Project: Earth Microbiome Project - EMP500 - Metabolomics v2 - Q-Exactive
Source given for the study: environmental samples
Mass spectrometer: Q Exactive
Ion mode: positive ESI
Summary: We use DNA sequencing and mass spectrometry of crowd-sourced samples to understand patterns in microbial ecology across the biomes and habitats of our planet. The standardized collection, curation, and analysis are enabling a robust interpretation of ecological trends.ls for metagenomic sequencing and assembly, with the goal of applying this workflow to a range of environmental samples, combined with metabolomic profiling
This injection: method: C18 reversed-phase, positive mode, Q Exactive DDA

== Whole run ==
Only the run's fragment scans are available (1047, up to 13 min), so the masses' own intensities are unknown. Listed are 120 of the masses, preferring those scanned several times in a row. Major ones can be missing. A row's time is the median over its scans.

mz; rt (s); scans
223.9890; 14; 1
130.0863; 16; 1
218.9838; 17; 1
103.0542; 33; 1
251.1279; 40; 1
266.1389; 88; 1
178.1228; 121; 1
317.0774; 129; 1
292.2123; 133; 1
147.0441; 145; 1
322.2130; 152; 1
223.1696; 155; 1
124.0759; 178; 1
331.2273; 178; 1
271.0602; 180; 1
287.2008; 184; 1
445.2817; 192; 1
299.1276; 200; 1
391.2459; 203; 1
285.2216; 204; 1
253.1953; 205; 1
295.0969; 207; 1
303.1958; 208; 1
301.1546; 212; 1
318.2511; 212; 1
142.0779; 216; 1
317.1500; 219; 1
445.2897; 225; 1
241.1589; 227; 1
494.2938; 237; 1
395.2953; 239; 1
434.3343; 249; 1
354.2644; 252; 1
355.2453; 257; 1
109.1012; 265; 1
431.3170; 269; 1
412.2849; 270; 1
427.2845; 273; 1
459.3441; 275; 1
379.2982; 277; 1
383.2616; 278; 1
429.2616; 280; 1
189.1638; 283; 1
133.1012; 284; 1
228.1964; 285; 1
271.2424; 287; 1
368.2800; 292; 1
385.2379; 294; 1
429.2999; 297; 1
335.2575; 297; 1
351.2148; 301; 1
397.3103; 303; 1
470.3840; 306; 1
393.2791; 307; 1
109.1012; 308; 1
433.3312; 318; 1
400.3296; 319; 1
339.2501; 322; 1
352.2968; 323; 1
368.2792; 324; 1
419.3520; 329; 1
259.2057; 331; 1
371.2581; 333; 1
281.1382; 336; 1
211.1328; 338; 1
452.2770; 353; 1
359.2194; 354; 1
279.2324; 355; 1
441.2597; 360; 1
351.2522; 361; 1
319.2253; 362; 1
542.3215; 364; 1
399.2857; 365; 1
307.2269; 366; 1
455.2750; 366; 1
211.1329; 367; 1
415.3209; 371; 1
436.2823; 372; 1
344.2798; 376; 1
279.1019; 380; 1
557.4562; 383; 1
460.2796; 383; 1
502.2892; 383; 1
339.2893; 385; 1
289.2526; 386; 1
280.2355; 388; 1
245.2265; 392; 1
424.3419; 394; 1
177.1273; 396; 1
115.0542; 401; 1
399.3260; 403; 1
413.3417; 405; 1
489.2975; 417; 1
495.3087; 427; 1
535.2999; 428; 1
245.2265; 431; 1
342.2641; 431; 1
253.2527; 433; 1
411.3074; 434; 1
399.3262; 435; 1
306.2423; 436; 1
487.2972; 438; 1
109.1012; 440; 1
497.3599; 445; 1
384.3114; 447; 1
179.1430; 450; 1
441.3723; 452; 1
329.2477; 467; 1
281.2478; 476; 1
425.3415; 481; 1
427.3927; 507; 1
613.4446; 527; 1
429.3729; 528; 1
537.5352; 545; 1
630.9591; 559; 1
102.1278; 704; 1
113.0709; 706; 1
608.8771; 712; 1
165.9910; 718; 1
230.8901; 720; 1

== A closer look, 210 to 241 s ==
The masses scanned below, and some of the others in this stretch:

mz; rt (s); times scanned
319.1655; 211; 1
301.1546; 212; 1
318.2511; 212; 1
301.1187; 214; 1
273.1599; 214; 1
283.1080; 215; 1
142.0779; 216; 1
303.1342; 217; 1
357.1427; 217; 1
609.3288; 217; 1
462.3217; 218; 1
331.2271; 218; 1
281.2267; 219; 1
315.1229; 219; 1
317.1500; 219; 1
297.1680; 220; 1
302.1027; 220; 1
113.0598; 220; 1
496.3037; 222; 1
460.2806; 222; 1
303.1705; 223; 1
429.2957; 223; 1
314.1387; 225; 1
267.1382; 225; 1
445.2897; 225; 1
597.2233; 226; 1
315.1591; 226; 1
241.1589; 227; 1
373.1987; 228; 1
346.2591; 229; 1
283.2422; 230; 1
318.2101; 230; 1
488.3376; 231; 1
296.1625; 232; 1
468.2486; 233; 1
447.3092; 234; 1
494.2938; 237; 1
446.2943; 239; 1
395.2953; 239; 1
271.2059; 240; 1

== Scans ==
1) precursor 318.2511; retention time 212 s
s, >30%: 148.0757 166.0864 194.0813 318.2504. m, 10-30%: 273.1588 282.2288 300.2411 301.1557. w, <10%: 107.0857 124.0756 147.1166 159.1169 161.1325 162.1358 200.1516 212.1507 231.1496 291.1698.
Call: Tentative composition C21H33O2+. What was isolated is the M+1 isotope of that ion.

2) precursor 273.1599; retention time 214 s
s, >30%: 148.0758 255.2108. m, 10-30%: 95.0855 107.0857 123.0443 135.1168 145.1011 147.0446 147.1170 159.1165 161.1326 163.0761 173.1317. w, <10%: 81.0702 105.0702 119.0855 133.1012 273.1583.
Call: Tentative composition C16H21N2O2+. A better scan would help confirm this.
Peak assignments: 81.0702 C6H9+; 95.0855 C7H11+; 105.0702 C8H9+; 107.0857 C8H11+; 119.0855 C9H11+; 123.0443 C7H7O2+; 145.1011 C11H13+; 147.0446 C9H7O2+; 148.0758 C9H10NO+; 159.1165 C12H15+; 161.1326 C12H17+; 163.0761 C10H11O2+; 173.1317 C13H17+; 273.1583 C16H21N2O2+ precursor

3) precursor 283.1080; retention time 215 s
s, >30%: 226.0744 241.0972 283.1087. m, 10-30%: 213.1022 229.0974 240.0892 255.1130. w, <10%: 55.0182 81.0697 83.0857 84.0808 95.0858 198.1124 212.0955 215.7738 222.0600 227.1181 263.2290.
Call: Composition C16H15N2O3+; not identified further. Another ion of the same compound would help confirm this.
Peak assignments: 55.0182 C3H3O+; 213.1022 C13H13N2O+ (loss of C3H2O2); 226.0744 C13H10N2O2+•; 227.1181 C14H15N2O+ (loss of C2O2); 229.0974 C13H13N2O2+ (loss of C3H2O); 240.0892 C14H12N2O2+•; 241.0972 C14H13N2O2+ (loss of C2H2O); 255.1130 C15H15N2O2+ (loss of CO); 283.1087 C16H15N2O3+ precursor

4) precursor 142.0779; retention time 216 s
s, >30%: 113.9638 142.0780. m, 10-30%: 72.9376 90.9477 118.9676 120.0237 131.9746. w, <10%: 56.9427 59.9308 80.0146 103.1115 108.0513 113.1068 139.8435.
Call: Reads as inorganic or metal-containing ion.

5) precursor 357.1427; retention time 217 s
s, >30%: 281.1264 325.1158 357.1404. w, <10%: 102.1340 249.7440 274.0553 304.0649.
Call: Ion C17H22N2NaO5+, likely [M+Na]+ of C17H22N2O5; structure open. A better scan would help confirm this.
Peak assignments: 281.1264 C15H18N2NaO2+ (loss of C2H4O3); 325.1158 C16H18N2NaO4+ (loss of CH4O); 357.1404 C17H22N2NaO5+ precursor

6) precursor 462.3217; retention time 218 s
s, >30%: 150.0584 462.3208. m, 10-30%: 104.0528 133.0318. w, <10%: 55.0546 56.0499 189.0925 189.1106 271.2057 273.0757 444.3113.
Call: Tentative composition C27H44NO5+. A better scan would help confirm this.

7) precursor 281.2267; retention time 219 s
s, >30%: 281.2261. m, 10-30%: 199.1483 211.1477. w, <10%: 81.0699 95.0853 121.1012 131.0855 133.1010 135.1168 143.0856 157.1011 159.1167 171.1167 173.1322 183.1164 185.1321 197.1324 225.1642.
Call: Composition C21H29+; not identified further.
Peak assignments: 81.0699 C6H9+; 95.0853 C7H11+; 131.0855 C10H11+; 143.0856 C11H11+; 157.1011 C12H13+; 159.1167 C12H15+; 171.1167 C13H15+; 173.1322 C13H17+; 183.1164 C14H15+ (loss of C7H14); 185.1321 C14H17+ (loss of C7H12); 197.1324 C15H17+ (loss of C6H12); 199.1483 C15H19+ (loss of C6H10); 211.1477 C16H19+ (loss of C5H10); 225.1642 C17H21+ (loss of C4H8); 281.2261 C21H29+ precursor

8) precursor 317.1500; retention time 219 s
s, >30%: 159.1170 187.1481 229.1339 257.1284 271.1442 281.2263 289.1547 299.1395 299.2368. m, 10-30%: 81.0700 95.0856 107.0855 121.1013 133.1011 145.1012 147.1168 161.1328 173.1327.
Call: Ion C17H21N2O4+, likely [M+H]+ of C17H20N2O4; structure open. A better scan would help confirm this.
Ranked candidates for C17H20N2O4 [M+H]+: CCC1=C(C)C(=O)NC1=Cc1[nH]c(C=O)c(CCC(=O)O)c1C (in silico), p=9%; CCC1=C(C)C(=Cc2[nH]c(C=O)c(CCC(=O)O)c2C)NC1=O (in silico), p=4%; not listed, p=87%
Peak assignments: 81.0700 C6H9+; 95.0856 C7H11+; 107.0855 C8H11+; 145.1012 C11H13+; 159.1170 C12H15+; 161.1328 C12H17+; 173.1327 C13H17+; 187.1481 C14H19+; 229.1339 C14H17N2O+ (loss of C3H4O3); 257.1284 C15H17N2O2+ (loss of C2H4O2); 271.1442 C16H19N2O2+ (loss of CH2O2); 289.1547 C16H21N2O3+ (loss of CO); 299.1395 C17H19N2O3+ (loss of H2O)

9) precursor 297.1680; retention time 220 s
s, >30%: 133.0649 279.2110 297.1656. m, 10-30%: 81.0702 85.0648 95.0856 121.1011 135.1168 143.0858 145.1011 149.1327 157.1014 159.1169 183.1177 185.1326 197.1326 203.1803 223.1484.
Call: Tentative composition C14H26NaO5+. The call may need more than this one scan.
Peak assignments: 81.0702 C6H9+; 85.0648 C5H9O+; 95.0856 C7H11+; 133.0649 C9H9O+; 143.0858 C11H11+; 145.1011 C11H13+; 149.1327 C11H17+; 157.1014 C12H13+; 159.1169 C12H15+; 297.1656 C14H26NaO5+ precursor

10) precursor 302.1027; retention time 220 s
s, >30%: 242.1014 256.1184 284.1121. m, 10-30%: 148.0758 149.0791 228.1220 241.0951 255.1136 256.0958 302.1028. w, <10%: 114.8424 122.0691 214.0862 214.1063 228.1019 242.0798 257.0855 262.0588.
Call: Tentative composition C16H16NO5+. A better scan would help confirm this. Some main peaks are unassigned, so the spectrum may be mixed.

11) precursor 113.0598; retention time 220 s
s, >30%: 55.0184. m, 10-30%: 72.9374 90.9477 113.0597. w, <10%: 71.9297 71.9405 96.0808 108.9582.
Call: Composition C6H9O2+; not identified further. A better scan would help confirm this.
Ranked candidates for C6H10O3 [M+H-H2O]+: 2-hydroxypropyl prop-2-enoate, C=CC(=O)OCC(C)O, p=8%; 3-hydroxypropyl prop-2-enoate, C=CC(=O)OCCCO, p=3%; not listed, p=89%
Peak assignments: 55.0184 C3H3O+ (loss of C3H6O); 113.0597 C6H9O2+ precursor

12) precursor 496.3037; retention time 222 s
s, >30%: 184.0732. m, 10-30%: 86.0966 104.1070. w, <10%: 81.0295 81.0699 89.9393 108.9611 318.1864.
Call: [M+H]+ of PC 15:0, C23H46NO8P.
Peak assignments: 81.0699 C6H9+; 86.0966 C5H12N+; 104.1070 C5H14NO+; 184.0732 C5H15NO4P+

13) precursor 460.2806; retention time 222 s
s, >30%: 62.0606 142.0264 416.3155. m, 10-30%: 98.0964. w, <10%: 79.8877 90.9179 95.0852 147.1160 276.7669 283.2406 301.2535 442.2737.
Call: Fragments with one fitting formula: 98.0964 C6H12N+, 95.0852 C7H11+.

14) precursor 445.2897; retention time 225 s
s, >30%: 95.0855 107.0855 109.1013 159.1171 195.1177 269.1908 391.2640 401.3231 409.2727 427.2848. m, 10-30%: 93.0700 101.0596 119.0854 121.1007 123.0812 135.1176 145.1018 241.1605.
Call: Fragments with one fitting formula: 159.1171 C12H15+, 119.0854 C9H11+, 109.1013 C8H13+, 107.0855 C8H11+, 101.0596 C5H9O2+, 95.0855 C7H11+, 93.0700 C7H9+.

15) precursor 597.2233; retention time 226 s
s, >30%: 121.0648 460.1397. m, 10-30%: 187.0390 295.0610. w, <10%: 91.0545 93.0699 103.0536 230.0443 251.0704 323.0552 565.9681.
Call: Ion C34H33N2O8+, likely [M+H]+ of C34H32N2O8; structure open.
Ranked candidates for C34H32N2O8 [M+H]+: Cannabisin B, O=C(NCCc1ccc(O)cc1)C1=Cc2cc(O)c(O)cc2C(c2ccc(O)c(O)c2)C1C(=O)NCCc1ccc(O)cc1, p=52%; O=C(C=C1c2ccc(O)c(O)c2C(c2ccc(O)c(O)c2)C1C(=O)NCCc1ccc(O)cc1)NCCc1ccc(O)cc1, p=5%; O=C(C=C1c2cc(O)c(O)cc2C(c2ccc(O)c(O)c2)C1C(=O)NCCc1ccc(O)cc1)NCCc1ccc(O)cc1, p=4%; O=C(NCCc1ccc(O)cc1)C1C(=Cc2ccc(O)c(O)c2)C(=O)N(CCc2ccc(O)cc2)C1c1ccc(O)c(O)c1, p=3%; not listed, p=36%
Peak assignments: 93.0699 C7H9+; 121.0648 C8H9O+; 187.0390 C11H7O3+; 251.0704 C16H11O3+; 295.0610 C17H11O5+; 460.1397 C26H22NO7+

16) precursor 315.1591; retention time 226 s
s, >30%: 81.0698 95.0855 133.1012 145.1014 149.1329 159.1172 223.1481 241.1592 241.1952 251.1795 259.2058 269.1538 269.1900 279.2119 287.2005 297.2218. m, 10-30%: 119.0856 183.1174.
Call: Composition C19H23O4+; not identified further.
Ranked candidates: Gibberellin A4, C=C1CC23CC1CCC2C12CCC(O)C(C)(C(=O)O1)C2C3C(=O)O as [M+H-H2O]+, p=8%; 2,3-Didehydro-gibberellin A9, C=C1CC23CC1CCC2C12CC=CC(C)(C(=O)O1)C2C3C(=O)O as [M+H]+, p=4%; not listed, p=88%
Peak assignments: 81.0698 C6H9+; 95.0855 C7H11+; 119.0856 C9H11+; 145.1014 C11H13+; 149.1329 C11H17+; 159.1172 C12H15+; 183.1174 C14H15+; 223.1481 C17H19+ (loss of C2H4O4); 241.1592 C17H21O+ (loss of C2H2O3); 269.1538 C18H21O2+ (loss of CH2O2)

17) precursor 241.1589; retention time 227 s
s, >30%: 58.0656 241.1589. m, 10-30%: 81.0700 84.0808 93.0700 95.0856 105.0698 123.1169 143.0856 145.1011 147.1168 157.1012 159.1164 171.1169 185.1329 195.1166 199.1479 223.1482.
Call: Precursor loses H2O to 223.1482, C2H2O to 199.1479, C2H6O to 195.1166. Fragments with one fitting formula: 171.1169 C13H15+, 159.1164 C12H15+, 157.1012 C12H13+, 145.1011 C11H13+, 143.0856 C11H11+, 123.1169 C9H15+, 105.0698 C8H9+, 95.0856 C7H11+, 93.0700 C7H9+, 81.0700 C6H9+.

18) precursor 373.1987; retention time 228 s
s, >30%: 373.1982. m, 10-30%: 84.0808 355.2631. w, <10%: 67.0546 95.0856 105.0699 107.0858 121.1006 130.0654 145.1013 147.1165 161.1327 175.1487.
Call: Fragments with one fitting formula: 161.1327 C12H17+, 145.1013 C11H13+, 130.0654 C9H8N+, 107.0858 C8H11+, 105.0699 C8H9+, 95.0856 C7H11+, 84.0808 C5H10N+, 67.0546 C5H7+.

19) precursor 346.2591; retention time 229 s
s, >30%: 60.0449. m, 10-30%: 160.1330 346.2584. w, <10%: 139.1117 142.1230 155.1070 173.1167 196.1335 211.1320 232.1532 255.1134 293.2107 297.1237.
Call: Tentative composition C18H36NO5+. A better scan would help confirm this.
Peak assignments: 60.0449 C2H6NO+; 160.1330 C8H18NO2+; 173.1167 C9H17O3+; 346.2584 C18H36NO5+ precursor

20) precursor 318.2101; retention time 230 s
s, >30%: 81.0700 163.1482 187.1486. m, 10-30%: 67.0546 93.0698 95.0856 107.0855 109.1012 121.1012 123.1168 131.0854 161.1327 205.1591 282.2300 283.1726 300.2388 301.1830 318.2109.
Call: Ion C16H32NO3S+, likely [M+NH4]+ of C16H28O3S; structure open.
Peak assignments: 67.0546 C5H7+; 81.0700 C6H9+; 93.0698 C7H9+; 95.0856 C7H11+; 107.0855 C8H11+; 109.1012 C8H13+; 123.1168 C9H15+; 131.0854 C10H11+; 161.1327 C12H17+; 163.1482 C12H19+; 187.1486 C14H19+; 205.1591 C14H21O+; 283.1726 C16H27O2S+ (loss of H2O + NH3); 301.1830 C16H29O3S+ (loss of NH3); 318.2109 C16H32NO3S+ precursor

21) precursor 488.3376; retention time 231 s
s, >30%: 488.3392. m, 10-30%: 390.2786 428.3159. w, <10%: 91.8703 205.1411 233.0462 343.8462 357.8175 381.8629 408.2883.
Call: Tentative composition C29H46NO5+.
Peak assignments: 390.2786 C27H36NO+; 408.2883 C24H40O5+•; 428.3159 C27H42NO3+ (loss of C2H4O2); 488.3392 C29H46NO5+ precursor

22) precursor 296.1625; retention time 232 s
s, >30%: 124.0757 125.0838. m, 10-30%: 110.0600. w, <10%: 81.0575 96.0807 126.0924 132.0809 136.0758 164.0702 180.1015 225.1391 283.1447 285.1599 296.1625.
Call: Tentative composition C14H27KNO3+. Another ion of the same compound would help confirm this.
Peak assignments: 96.0807 C6H10N+; 110.0600 C6H8NO+; 124.0757 C7H10NO+; 296.1625 C14H27KNO3+ precursor

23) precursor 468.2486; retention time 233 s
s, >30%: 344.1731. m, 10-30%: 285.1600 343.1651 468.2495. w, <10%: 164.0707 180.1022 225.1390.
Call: Ranked ion formulas (unconfirmed): C22H40NNaO6P+, score 0.13.

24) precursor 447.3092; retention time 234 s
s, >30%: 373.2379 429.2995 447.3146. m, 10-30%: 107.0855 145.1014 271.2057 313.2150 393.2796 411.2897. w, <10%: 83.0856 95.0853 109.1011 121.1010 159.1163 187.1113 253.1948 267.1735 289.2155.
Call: Precursor loses H2O to 429.2995. Ranked ion formulas (unconfirmed): C27H43O5+, score 0.88. Assuming C27H43O5+: assigned ions: 429.2995 C27H41O4+, 411.2897 C27H39O3+, 393.2796 C27H37O2+, 373.2379 C23H33O4+, 289.2155 C19H29O2+, 271.2057 C19H27O+, 253.1948 C19H25+, 187.1113 C13H15O+, 159.1163 C12H15+, 145.1014 C11H13+, 109.1011 C8H13+, 107.0855 C8H11+, 95.0853 C7H11+, 83.0856 C6H11+. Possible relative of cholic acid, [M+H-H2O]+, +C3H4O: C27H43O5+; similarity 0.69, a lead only.

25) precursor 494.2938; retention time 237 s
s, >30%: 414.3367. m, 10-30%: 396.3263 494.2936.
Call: Ion C27H44NO5S+, likely [M+H]+ of C27H43NO5S; structure open.
Ranked candidates for C27H43NO5S [M+H]+: CC1CCC2C(C)C3CCC4C(CC5C4CC(=O)C4CC(OS(=O)(=O)O)CCC45C)C3CN2C1 (in silico), p=10%; CC1CCC2C(C)C3CCC4C(CC5C4CC(OS(=O)(=O)O)C4CC(=O)CCC45C)C3CN2C1 (in silico), p=3%; not listed, p=87%
Peak assignments: 396.3263 C27H42NO+ (loss of H2O4S); 414.3367 C27H44NO2+ (loss of SO3); 494.2936 C27H44NO5S+ precursor

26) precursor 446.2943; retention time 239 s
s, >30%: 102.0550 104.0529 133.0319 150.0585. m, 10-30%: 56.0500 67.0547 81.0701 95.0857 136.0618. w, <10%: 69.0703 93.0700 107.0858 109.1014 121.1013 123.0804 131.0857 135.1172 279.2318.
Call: Ion C23H44NO5S+, likely [M+H]+ of C23H43NO5S; structure open. Likely class: Carboxylic acids and derivatives.
Peak assignments: 56.0500 C3H6N+; 67.0547 C5H7+; 69.0703 C5H9+; 81.0701 C6H9+; 93.0700 C7H9+; 95.0857 C7H11+; 102.0550 C4H8NO2+; 104.0529 C4H10NS+; 107.0858 C8H11+; 109.1014 C8H13+; 123.0804 C8H11O+; 131.0857 C10H11+; 133.0319 C5H9O2S+; 150.0585 C5H12NO2S+; 279.2318 C18H31O2+

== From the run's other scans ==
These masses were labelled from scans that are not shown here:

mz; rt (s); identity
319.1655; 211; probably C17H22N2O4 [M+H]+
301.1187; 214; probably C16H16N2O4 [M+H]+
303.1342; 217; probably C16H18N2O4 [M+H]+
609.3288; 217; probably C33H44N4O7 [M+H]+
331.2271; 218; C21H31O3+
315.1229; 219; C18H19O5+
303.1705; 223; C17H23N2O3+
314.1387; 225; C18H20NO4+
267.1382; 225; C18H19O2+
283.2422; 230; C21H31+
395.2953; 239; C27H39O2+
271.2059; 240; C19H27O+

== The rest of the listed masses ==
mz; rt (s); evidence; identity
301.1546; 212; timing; probably [M+H-H2O]+ of the molecule that gives 319.1655 (C17H22N2O4)
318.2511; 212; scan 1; perhaps an isotope peak of C21H33O2+
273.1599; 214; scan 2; tentatively C16H21N2O2+
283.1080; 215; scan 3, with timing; probably [M+H-H2O]+ of the molecule that gives 301.1187 (C16H16N2O4)
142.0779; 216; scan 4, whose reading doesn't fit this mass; no label
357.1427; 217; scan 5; probably C17H22N2O5 [M+Na]+
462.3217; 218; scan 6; tentatively C27H44NO5+
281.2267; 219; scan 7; C21H29+
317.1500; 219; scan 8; probably C17H20N2O4 [M+H]+
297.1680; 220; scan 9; tentatively C14H26NaO5+
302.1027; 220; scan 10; tentatively C16H16NO5+ (the spectrum may be mixed)
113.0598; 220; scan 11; probably C6H9O2+
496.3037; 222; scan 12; PC 15:0, C23H46NO8P [M+H]+
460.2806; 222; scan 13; no label
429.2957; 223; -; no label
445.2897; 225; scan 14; no label
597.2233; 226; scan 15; probably C34H32N2O8 [M+H]+
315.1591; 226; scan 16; C19H23O4+
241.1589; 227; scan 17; no label
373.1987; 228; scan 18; no label
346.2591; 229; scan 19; tentatively C18H36NO5+
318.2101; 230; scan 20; probably C16H28O3S [M+NH4]+
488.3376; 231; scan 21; tentatively C29H46NO5+
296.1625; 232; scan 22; tentatively C14H27KNO3+
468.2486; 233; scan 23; no label
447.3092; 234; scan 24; no label
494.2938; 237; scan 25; probably C27H43NO5S [M+H]+
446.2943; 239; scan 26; probably C23H43NO5S [M+H]+

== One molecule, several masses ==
- At 211 s, 2 masses probably come from one molecule, C17H22N2O4: 319.1655 [M+H]+ and 301.1546 [M+H-H2O]+.
- At 214 s, 2 masses probably come from one molecule, C16H16N2O4: 301.1187 [M+H]+ and 283.1080 [M+H-H2O]+.